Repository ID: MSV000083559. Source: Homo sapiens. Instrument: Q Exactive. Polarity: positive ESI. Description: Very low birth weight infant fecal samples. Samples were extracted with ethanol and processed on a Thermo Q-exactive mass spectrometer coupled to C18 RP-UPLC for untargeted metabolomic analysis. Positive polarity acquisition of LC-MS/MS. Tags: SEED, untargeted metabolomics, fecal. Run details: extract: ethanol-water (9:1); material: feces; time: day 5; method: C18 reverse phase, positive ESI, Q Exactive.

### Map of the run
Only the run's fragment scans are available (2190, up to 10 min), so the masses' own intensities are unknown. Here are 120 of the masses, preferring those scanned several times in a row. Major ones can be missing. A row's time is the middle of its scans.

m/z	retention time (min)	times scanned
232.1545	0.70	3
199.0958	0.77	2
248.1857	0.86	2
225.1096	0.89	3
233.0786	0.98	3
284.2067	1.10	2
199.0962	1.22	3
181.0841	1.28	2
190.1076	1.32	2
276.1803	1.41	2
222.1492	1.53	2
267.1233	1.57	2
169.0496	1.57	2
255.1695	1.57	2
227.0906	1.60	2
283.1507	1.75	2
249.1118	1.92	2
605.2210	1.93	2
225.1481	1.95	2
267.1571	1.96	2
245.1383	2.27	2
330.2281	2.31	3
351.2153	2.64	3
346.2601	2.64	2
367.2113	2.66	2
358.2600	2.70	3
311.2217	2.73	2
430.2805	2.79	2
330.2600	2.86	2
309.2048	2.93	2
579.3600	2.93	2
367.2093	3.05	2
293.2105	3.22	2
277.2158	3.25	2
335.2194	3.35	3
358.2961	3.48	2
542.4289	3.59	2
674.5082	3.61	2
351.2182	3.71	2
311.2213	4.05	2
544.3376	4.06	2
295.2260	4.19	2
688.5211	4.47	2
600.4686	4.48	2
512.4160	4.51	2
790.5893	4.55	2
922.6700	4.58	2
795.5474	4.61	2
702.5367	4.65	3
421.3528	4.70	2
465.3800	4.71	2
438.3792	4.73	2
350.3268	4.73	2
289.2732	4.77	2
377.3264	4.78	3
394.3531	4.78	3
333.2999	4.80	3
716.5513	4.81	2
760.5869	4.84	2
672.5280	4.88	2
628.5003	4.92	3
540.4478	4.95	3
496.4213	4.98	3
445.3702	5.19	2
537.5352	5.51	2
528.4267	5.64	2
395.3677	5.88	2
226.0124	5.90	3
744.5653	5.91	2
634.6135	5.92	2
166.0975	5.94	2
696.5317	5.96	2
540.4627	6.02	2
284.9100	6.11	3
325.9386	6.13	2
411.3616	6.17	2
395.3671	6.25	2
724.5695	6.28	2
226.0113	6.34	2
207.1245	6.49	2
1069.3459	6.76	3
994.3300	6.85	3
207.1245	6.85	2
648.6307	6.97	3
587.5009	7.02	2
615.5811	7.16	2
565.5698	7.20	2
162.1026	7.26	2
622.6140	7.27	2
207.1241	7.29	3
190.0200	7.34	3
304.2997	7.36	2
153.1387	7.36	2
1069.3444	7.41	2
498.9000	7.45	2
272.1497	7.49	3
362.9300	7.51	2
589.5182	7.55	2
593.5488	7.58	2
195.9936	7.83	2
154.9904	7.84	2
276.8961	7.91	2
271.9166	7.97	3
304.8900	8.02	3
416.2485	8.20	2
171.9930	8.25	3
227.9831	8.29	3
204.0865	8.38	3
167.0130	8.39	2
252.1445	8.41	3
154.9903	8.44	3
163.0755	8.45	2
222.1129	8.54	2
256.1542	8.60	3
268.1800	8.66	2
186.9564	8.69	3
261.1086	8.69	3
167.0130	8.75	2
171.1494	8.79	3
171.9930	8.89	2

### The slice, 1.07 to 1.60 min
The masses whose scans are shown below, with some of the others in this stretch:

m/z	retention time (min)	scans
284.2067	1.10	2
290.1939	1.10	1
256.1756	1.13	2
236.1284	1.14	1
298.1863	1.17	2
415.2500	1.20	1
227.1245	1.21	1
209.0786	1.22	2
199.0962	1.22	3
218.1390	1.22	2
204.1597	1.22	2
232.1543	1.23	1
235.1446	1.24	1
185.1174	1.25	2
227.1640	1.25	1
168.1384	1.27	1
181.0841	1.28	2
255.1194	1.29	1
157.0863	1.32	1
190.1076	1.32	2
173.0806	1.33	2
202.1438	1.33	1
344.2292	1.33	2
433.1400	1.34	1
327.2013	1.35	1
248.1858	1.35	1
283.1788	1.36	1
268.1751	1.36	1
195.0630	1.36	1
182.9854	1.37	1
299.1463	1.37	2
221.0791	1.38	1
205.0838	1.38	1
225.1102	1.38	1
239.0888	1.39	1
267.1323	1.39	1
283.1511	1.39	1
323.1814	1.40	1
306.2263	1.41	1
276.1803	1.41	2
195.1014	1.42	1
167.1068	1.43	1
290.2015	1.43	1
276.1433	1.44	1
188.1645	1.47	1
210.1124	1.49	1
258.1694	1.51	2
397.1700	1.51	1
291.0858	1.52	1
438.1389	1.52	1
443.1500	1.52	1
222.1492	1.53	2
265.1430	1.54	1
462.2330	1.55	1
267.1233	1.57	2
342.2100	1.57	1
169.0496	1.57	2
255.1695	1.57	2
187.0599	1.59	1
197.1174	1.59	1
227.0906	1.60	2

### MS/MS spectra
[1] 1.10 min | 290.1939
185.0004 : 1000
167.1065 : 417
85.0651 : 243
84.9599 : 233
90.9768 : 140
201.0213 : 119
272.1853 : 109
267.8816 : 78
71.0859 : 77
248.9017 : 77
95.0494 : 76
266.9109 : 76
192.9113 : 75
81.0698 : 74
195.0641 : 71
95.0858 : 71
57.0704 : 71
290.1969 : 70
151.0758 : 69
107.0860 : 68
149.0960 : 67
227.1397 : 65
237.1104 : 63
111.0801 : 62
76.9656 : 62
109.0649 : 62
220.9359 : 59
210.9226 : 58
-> Small ions: 107.0860 C8H11+, 95.0858 C7H11+, 81.0698 C6H9+, 71.0859 C5H11+, 57.0704 C4H9+.

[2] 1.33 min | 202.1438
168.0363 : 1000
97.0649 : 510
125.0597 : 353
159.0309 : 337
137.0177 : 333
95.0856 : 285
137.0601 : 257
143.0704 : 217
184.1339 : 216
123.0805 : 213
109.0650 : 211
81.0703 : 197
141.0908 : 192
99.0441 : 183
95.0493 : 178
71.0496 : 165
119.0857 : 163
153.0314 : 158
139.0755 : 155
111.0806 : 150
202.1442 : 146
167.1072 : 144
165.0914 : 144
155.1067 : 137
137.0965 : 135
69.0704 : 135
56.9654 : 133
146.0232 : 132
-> Tentative composition C10H20NO3+. Estimated probability 0.81.
Peaks:
202.1442 = precursor
184.1339 = C10H18NO2+ loss of H2O
167.1072 = C10H15O2+ loss of H2O + NH3
155.1067 = C9H15O2+ loss of CH5NO
143.0704 = C7H11O3+ loss of C3H9N
141.0908 = C8H13O2+ loss of C2H7NO
139.0755 = C8H11O2+
137.0965 = C9H13O+
125.0597 = C7H9O2+
123.0805 = C8H11O+
119.0857 = C9H11+
111.0806 = C7H11O+ loss of C3H9NO2
109.0650 = C7H9O+
99.0441 = C5H7O2+ loss of C5H13NO
97.0649 = C6H9O+ loss of C4H11NO2
95.0856 = C7H11+ loss of C3H9NO3
95.0493 = C6H7O+
81.0703 = C6H9+ loss of C4H11NO3
71.0496 = C4H7O+ loss of C6H13NO2
69.0704 = C5H9+ loss of C5H11NO3

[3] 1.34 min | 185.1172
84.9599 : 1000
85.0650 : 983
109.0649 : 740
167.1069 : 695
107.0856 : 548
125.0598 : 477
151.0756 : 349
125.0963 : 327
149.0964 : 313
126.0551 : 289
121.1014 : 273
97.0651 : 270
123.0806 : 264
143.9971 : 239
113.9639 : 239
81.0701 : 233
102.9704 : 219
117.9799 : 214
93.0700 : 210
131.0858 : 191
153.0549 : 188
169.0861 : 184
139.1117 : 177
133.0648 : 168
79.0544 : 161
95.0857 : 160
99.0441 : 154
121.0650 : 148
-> C10H17O3+; most likely C10H16O3 as [M+H]+. No structure assigned. Estimated probability 0.83.
Peaks:
169.0861 = C9H13O3+ loss of CH4
167.1069 = C10H15O2+ loss of H2O
151.0756 = C9H11O2+
149.0964 = C10H13O+ loss of 2 H2O
139.1117 = C9H15O+ loss of CH2O2
133.0648 = C9H9O+
131.0858 = C10H11+ loss of 3 H2O
125.0963 = C8H13O+ loss of C2H4O2
125.0598 = C7H9O2+ loss of C3H8O
123.0806 = C8H11O+ loss of C2H6O2
121.1014 = C9H13+ loss of CH2O2 + H2O
121.0650 = C8H9O+
109.0649 = C7H9O+ loss of C3H8O2
107.0856 = C8H11+ loss of C2H6O3
99.0441 = C5H7O2+ loss of C5H10O
97.0651 = C6H9O+ loss of C4H8O2
95.0857 = C7H11+ loss of C3H6O3
93.0700 = C7H9+ loss of C3H8O3
85.0650 = C5H9O+ loss of C5H8O2
81.0701 = C6H9+ loss of C4H8O3
79.0544 = C6H7+ loss of C4H10O3

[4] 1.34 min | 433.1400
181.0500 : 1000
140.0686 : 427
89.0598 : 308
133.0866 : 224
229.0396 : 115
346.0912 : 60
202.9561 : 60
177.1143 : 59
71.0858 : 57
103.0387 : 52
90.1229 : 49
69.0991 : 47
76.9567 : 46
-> Small ions: 133.0866 C6H13O3+, 103.0387 C4H7O3+, 89.0598 C4H9O2+, 71.0858 C5H11+.

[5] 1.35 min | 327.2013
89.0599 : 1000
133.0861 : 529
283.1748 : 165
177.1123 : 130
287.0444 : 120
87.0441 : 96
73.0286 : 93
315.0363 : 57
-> [M+H]+ of C14H30O8; best candidate, uncertain: heptaethylene glycol, OCCOCCOCCOCCOCCOCCOCCO. Estimated probability 0.58. Class: Organooxygen compounds.
Peaks:
283.1748 = C12H27O7+ loss of C2H4O
177.1123 = C8H17O4+ loss of C6H14O4
133.0861 = C6H13O3+ loss of C8H18O5
89.0599 = C4H9O2+
87.0441 = C4H7O2+
73.0286 = C3H5O2+
Structure candidates for C14H30O8 [M+H]+, most likely first:
heptaethylene glycol, OCCOCCOCCOCCOCCOCCOCCO, p=58%
other, p=42%

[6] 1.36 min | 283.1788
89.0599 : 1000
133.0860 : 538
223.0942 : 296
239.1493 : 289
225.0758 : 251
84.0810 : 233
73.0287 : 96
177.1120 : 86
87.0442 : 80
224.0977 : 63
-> Small ions: 89.0599 C4H9O2+, 84.0810 C5H10N+, 73.0287 C3H5O2+.

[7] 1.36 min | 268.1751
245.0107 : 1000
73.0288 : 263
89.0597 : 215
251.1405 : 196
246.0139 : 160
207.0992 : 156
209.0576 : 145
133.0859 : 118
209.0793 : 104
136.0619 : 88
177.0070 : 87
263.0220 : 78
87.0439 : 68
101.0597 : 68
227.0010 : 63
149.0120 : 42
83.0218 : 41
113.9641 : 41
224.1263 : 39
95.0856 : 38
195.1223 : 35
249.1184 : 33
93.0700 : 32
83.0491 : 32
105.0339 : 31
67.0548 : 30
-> Composition C11H26NO6+; not identified further. This scan alone may not settle the call.

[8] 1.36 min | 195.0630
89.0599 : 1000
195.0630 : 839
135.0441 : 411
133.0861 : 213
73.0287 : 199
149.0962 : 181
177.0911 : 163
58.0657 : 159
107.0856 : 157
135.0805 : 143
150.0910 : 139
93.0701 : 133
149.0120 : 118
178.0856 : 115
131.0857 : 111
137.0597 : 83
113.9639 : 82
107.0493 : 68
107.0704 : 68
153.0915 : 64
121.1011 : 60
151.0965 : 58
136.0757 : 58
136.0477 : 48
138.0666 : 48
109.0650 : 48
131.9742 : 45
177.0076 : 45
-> Tentative composition C8H12NaO4+. Estimated probability 0.79.
Peaks:
195.0630 = precursor
137.0597 = C8H9O2+
135.0441 = C8H7O2+
109.0650 = C7H9O+ loss of CH3NaO3
107.0704 = C4H11O3+ loss of C4HNaO
107.0493 = C7H7O+
93.0701 = C7H9+ loss of CH3NaO4
89.0599 = C4H9O2+ loss of C4H3NaO2
73.0287 = C3H5O2+ loss of C5H7NaO2

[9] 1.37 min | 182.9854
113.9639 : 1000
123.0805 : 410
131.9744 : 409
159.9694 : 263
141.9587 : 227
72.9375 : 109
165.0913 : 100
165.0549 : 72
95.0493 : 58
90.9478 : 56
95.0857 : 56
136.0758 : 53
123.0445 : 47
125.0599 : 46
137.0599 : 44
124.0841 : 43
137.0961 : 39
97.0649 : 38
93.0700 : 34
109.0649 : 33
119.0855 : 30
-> Reads as iron adduct ion (FeC5H7N2O2+). This scan alone may not settle the call. Estimated probability 0.92.

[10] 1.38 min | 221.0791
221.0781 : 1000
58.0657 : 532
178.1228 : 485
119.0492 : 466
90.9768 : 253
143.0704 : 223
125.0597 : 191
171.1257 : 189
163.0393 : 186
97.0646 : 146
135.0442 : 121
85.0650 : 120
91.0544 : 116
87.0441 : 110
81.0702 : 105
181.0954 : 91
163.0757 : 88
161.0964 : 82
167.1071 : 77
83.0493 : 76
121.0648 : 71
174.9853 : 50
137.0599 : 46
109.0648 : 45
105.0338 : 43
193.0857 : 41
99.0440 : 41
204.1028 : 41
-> C10H14NaO4+; most likely C10H14O4 as [M+Na]+. No structure assigned.

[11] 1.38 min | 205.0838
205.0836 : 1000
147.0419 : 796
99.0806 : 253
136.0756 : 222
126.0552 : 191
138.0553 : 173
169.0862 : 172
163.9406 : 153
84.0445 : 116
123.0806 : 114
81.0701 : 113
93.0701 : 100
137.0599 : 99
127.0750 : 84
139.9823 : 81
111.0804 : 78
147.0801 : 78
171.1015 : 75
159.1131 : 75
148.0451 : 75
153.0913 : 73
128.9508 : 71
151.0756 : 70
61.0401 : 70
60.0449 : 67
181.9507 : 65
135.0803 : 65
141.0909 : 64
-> Tentative composition C10H14NaO3+. Estimated probability 0.65.
Peaks:
205.0836 = precursor
169.0862 = C9H13O3+ loss of CHNa
153.0913 = C9H13O2+ loss of CHNaO
151.0756 = C9H11O2+ loss of CH3NaO
147.0801 = C10H11O+
147.0419 = C7H8NaO2+ loss of C3H6O
141.0909 = C8H13O2+ loss of C2HNaO
137.0599 = C8H9O2+ loss of C2H5NaO
135.0803 = C9H11O+ loss of CH3NaO2
127.0750 = C7H11O2+ loss of C3H3NaO
123.0806 = C8H11O+ loss of C2H3NaO2
111.0804 = C7H11O+ loss of C3H3NaO2
99.0806 = C6H11O+ loss of C4H3NaO2
93.0701 = C7H9+ loss of C3H5NaO3
81.0701 = C6H9+ loss of C4H5NaO3
Structure candidates for C10H14O3 [M+Na]+, most likely first:
2,2,6-trimethyl-7,7a-dihydro-3aH-1,3-benzodioxol-4-one, CC1=CC(=O)C2OC(C)(C)OC2C1, p=5%
2,2-dimethyl-4,4a,8,8a-tetrahydro-1,3-benzodioxin-5-one, CC1(C)OCC2C(=O)C=CCC2O1, p=4%
2,2,3a-trimethyl-4,7a-dihydro-1,3-benzodioxol-5-one, CC1(C)OC2C=CC(=O)CC2(C)O1, p=3%
other, p=88%

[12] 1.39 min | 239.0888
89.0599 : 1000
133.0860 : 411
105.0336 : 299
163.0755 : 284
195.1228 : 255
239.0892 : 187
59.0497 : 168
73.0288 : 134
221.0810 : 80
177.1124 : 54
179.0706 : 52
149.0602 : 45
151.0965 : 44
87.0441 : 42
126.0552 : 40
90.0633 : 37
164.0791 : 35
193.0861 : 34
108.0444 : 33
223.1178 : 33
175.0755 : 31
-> Tentative composition C10H16NaO5+. Another ion of the same compound would help confirm this. Estimated probability 0.84.
Peaks:
239.0892 = precursor
179.0706 = C10H11O3+
163.0755 = C10H11O2+
151.0965 = C6H15O4+ loss of C4HNaO
149.0602 = C9H9O2+
133.0860 = C6H13O3+ loss of C4H3NaO2
105.0336 = C7H5O+
89.0599 = C4H9O2+ loss of C6H7NaO3
87.0441 = C4H7O2+ loss of C6H9NaO3
73.0288 = C3H5O2+ loss of C7H11NaO3
59.0497 = C3H7O+ loss of C7H9NaO4

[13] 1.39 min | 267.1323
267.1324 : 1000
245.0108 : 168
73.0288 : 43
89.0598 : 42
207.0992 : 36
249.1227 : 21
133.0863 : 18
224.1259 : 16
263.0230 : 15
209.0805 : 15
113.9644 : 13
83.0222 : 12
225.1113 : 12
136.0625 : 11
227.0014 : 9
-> Tentative composition C13H19N2O4+. The call may need more than this one scan.

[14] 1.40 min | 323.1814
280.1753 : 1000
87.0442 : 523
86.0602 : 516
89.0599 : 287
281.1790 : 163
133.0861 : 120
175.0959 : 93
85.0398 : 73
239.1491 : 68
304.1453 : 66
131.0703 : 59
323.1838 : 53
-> Precursor loses HNCO to 280.1753. Small ions: 89.0599 C4H9O2+, 87.0442 C4H7O2+, 86.0602 C4H8NO+, 85.0398 C3H5N2O+. Tentative formulas, best first: C13H27N2O7+ 0.35.

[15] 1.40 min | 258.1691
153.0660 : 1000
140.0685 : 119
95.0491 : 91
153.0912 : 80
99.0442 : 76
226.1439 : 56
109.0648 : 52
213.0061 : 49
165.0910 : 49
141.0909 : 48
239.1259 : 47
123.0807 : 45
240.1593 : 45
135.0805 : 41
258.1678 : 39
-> Tentative composition C13H24NO4+. This scan alone may not settle the call. Much of the strong signal is not assigned to this ion.

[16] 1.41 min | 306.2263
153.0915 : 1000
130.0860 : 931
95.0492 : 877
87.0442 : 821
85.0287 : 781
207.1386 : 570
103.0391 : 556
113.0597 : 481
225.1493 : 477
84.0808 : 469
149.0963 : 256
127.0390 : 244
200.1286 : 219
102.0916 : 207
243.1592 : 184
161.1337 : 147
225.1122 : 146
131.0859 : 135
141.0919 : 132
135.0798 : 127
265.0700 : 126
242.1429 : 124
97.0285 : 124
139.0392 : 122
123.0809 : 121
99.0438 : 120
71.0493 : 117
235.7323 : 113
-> Tentative composition C15H32NO5+. This scan alone may not settle the call. Estimated probability 0.67.
Peaks:
243.1592 = C13H23O4+
225.1493 = C13H21O3+
207.1386 = C13H19O2+
161.1337 = C12H17+
153.0915 = C9H13O2+
149.0963 = C10H13O+
141.0919 = C8H13O2+
139.0392 = C7H7O3+
135.0798 = C9H11O+
131.0859 = C10H11+
127.0390 = C6H7O3+
123.0809 = C8H11O+
113.0597 = C6H9O2+
103.0391 = C4H7O3+
99.0438 = C5H7O2+
97.0285 = C5H5O2+
95.0492 = C6H7O+
87.0442 = C4H7O2+
85.0287 = C4H5O2+
71.0493 = C4H7O+

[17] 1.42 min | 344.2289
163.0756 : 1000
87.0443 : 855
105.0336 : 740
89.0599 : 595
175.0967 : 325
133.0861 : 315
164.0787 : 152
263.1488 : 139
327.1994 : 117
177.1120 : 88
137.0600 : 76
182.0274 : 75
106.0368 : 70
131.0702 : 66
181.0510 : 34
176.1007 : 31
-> [M+NH4]+ of C14H30O8, probably heptaethylene glycol, OCCOCCOCCOCCOCCOCCOCCO. Estimated probability 0.73. Class: Organooxygen compounds.
Peaks:
263.1488 = C12H23O6+
177.1120 = C8H17O4+ from *CCOCCOCCOCCO
175.0967 = C8H15O4+
163.0756 = C10H11O2+
137.0600 = C8H9O2+
133.0861 = C6H13O3+ from *CCOCCOCCO
131.0702 = C6H11O3+
105.0336 = C7H5O+
89.0599 = C4H9O2+ from *CCOCCO
87.0443 = C4H7O2+
Structure candidates for C14H30O8 [M+NH4]+, most likely first:
heptaethylene glycol, OCCOCCOCCOCCOCCOCCOCCO, p=73%
other, p=27%

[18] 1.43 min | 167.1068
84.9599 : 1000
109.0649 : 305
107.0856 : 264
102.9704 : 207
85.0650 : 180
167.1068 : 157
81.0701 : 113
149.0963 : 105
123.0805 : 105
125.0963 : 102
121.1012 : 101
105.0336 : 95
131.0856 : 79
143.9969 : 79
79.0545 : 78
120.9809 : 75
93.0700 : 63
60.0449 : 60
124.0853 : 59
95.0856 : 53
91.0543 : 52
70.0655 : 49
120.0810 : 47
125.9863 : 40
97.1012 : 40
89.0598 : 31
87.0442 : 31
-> C10H15O2+; most likely C10H14O2 as [M+H]+. No structure assigned. Estimated probability 0.83.
Peaks:
167.1068 = precursor
149.0963 = C10H13O+ loss of H2O
131.0856 = C10H11+ loss of 2 H2O
125.0963 = C8H13O+ loss of C2H2O
123.0805 = C8H11O+ loss of C2H4O
121.1012 = C9H13+ loss of CH2O2
109.0649 = C7H9O+ loss of C3H6O
107.0856 = C8H11+ loss of C2H4O2
105.0336 = C7H5O+
95.0856 = C7H11+ loss of C3H4O2
93.0700 = C7H9+ loss of C3H6O2
91.0543 = C7H7+ loss of C3H8O2
85.0650 = C5H9O+ loss of C5H6O
81.0701 = C6H9+ loss of C4H6O2
79.0545 = C6H7+ loss of C4H8O2

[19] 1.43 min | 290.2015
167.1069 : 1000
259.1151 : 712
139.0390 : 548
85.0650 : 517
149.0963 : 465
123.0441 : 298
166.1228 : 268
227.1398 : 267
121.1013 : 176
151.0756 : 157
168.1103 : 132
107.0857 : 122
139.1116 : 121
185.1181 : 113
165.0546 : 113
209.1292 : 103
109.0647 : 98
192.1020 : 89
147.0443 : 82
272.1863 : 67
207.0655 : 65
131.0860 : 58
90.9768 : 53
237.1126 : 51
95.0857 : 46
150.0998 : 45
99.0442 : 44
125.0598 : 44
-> Not annotated.

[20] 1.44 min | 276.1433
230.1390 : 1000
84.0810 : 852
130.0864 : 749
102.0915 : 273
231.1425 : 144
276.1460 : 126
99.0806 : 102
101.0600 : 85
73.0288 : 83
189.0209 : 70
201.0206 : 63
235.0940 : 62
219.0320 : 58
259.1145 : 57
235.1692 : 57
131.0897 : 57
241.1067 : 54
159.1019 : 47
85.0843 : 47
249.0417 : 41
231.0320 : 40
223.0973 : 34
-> C12H22NO6+; most likely C12H21NO6 as [M+H]+. No structure assigned. Estimated probability 0.87.
Peaks:
276.1460 = precursor
241.1067 = C12H17O5+ loss of H2O + NH3
230.1390 = C11H20NO4+ loss of CH2O2
159.1019 = C8H15O3+ loss of C4H7NO3
130.0864 = C6H12NO2+ loss of C6H10O4
102.0915 = C5H12NO+ loss of C7H10O5
101.0600 = C5H9O2+ loss of C7H13NO4
99.0806 = C6H11O+ loss of C6H11NO5
84.0810 = C5H10N+ loss of C7H12O6
73.0288 = C3H5O2+

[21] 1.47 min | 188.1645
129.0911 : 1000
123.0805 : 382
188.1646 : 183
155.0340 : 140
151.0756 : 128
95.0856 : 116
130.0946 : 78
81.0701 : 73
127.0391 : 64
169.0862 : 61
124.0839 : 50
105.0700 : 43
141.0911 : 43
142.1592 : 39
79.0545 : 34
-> C10H22NO2+; most likely C10H22NO2 as [M]+. No structure assigned. Estimated probability 0.95. Class: Organonitrogen compounds.
Peaks:
188.1646 = precursor
129.0911 = C7H13O2+ loss of C3H9N
95.0856 = C7H11+
81.0701 = C6H9+
Structure candidates for C10H22NO2 [M]+, most likely first:
trimethyl-[2-(3-methylbutanoyloxy)ethyl]azanium, CC(C)CC(=O)OCC[N+](C)(C)C, p=16%
trimethyl(2-pentanoyloxyethyl)azanium, CCCCC(=O)OCC[N+](C)(C)C, p=8%
other, p=76%

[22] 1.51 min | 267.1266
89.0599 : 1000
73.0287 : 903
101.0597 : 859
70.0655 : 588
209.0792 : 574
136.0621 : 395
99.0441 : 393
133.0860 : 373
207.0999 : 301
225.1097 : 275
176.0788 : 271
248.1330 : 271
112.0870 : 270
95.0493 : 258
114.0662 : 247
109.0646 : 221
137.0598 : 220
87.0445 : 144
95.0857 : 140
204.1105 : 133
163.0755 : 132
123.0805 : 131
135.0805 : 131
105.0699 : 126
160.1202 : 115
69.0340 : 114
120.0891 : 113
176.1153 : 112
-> Small ions: 105.0699 C8H9+, 95.0857 C7H11+, 89.0599 C4H9O2+, 87.0445 C4H7O2+, 73.0287 C3H5O2+, 70.0655 C4H8N+, 69.0340 C4H5O+.

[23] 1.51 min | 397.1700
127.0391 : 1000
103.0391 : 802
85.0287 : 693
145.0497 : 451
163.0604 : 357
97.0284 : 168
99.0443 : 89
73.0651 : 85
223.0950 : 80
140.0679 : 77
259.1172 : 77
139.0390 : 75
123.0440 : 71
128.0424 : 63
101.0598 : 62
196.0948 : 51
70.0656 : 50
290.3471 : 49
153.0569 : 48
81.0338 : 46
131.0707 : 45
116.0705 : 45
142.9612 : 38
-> C16H29O11+; most likely C16H28O11 as [M+H]+. No structure assigned. Estimated probability 0.95.
Peaks:
259.1172 = C12H19O6+ loss of C4H10O5
163.0604 = C6H11O5+
145.0497 = C6H9O4+
139.0390 = C7H7O3+
131.0707 = C6H11O3+
127.0391 = C6H7O3+
123.0440 = C7H7O2+
103.0391 = C4H7O3+
101.0598 = C5H9O2+
99.0443 = C5H7O2+
97.0284 = C5H5O2+
85.0287 = C4H5O2+
81.0338 = C5H5O+
73.0651 = C4H9O+

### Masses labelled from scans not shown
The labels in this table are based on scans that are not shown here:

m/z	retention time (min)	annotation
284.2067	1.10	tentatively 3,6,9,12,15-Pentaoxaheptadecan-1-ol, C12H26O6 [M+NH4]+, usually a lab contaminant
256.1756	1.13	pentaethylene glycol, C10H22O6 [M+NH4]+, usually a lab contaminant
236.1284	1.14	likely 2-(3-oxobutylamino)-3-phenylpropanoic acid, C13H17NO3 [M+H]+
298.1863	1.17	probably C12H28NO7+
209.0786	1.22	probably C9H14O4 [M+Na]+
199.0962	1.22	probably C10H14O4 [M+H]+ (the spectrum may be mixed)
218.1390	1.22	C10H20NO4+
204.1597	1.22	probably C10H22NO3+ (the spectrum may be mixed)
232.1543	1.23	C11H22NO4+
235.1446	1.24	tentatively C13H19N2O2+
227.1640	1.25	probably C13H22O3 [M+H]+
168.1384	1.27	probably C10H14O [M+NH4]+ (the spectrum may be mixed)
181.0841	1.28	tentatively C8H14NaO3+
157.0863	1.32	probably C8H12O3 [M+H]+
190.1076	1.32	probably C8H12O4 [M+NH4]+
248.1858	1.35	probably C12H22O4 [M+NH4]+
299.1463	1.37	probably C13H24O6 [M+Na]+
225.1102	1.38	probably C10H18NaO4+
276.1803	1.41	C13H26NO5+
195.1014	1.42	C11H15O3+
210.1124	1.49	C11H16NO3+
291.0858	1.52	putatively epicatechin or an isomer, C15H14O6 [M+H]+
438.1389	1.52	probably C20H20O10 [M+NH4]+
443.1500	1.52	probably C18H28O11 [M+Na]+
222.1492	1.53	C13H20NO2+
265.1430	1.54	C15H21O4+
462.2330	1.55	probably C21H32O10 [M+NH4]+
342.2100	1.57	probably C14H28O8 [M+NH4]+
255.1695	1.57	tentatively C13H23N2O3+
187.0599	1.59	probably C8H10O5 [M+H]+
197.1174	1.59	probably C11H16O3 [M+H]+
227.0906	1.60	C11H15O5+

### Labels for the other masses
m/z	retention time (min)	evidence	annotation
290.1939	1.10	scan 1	unknown
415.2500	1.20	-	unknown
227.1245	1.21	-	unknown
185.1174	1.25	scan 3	probably C10H16O3 [M+H]+
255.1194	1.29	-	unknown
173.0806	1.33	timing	probably [M+H]+ of the molecule that gives 190.1076 (C8H12O4)
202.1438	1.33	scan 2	tentatively C10H20NO3+
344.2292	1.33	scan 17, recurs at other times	likely heptaethylene glycol, C14H30O8 [M+NH4]+, usually a lab contaminant (perhaps background, or a peak's tail)
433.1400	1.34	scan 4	unknown
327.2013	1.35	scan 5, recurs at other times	tentatively heptaethylene glycol, C14H30O8 [M+H]+, usually a lab contaminant (perhaps background, or a peak's tail)
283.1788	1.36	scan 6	unknown
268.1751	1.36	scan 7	probably C11H26NO6+
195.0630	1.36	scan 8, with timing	probably [M+Na]+ of the molecule that gives 190.1076 (C8H12O4)
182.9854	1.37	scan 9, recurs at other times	probably an iron adduct ion (perhaps background, or a peak's tail)
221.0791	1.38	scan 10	probably C10H14O4 [M+Na]+
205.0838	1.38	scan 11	tentatively C10H14NaO3+
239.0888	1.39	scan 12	tentatively C10H16NaO5+
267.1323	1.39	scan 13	tentatively C13H19N2O4+
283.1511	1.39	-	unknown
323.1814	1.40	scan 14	unknown
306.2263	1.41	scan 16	tentatively C15H32NO5+
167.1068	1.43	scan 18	probably C10H14O2 [M+H]+
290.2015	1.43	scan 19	unknown
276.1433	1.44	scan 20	probably C12H21NO6 [M+H]+
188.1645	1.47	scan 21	probably C10H22NO2 [M]+
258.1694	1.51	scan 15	tentatively C13H24NO4+ (the spectrum may be mixed)
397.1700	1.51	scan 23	probably C16H28O11 [M+H]+
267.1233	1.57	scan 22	unknown
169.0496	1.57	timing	probably [M+H-H2O]+ of the molecule that gives 187.0599 (C8H10O5)

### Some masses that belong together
- At 1.32 min, 3 masses probably come from one molecule, C8H12O4: 190.1076 [M+NH4]+, 173.0806 [M+H]+ and 195.0630 [M+Na]+.
- At 1.59 min, 2 masses probably come from one molecule, C8H10O5: 187.0599 [M+H]+ and 169.0496 [M+H-H2O]+.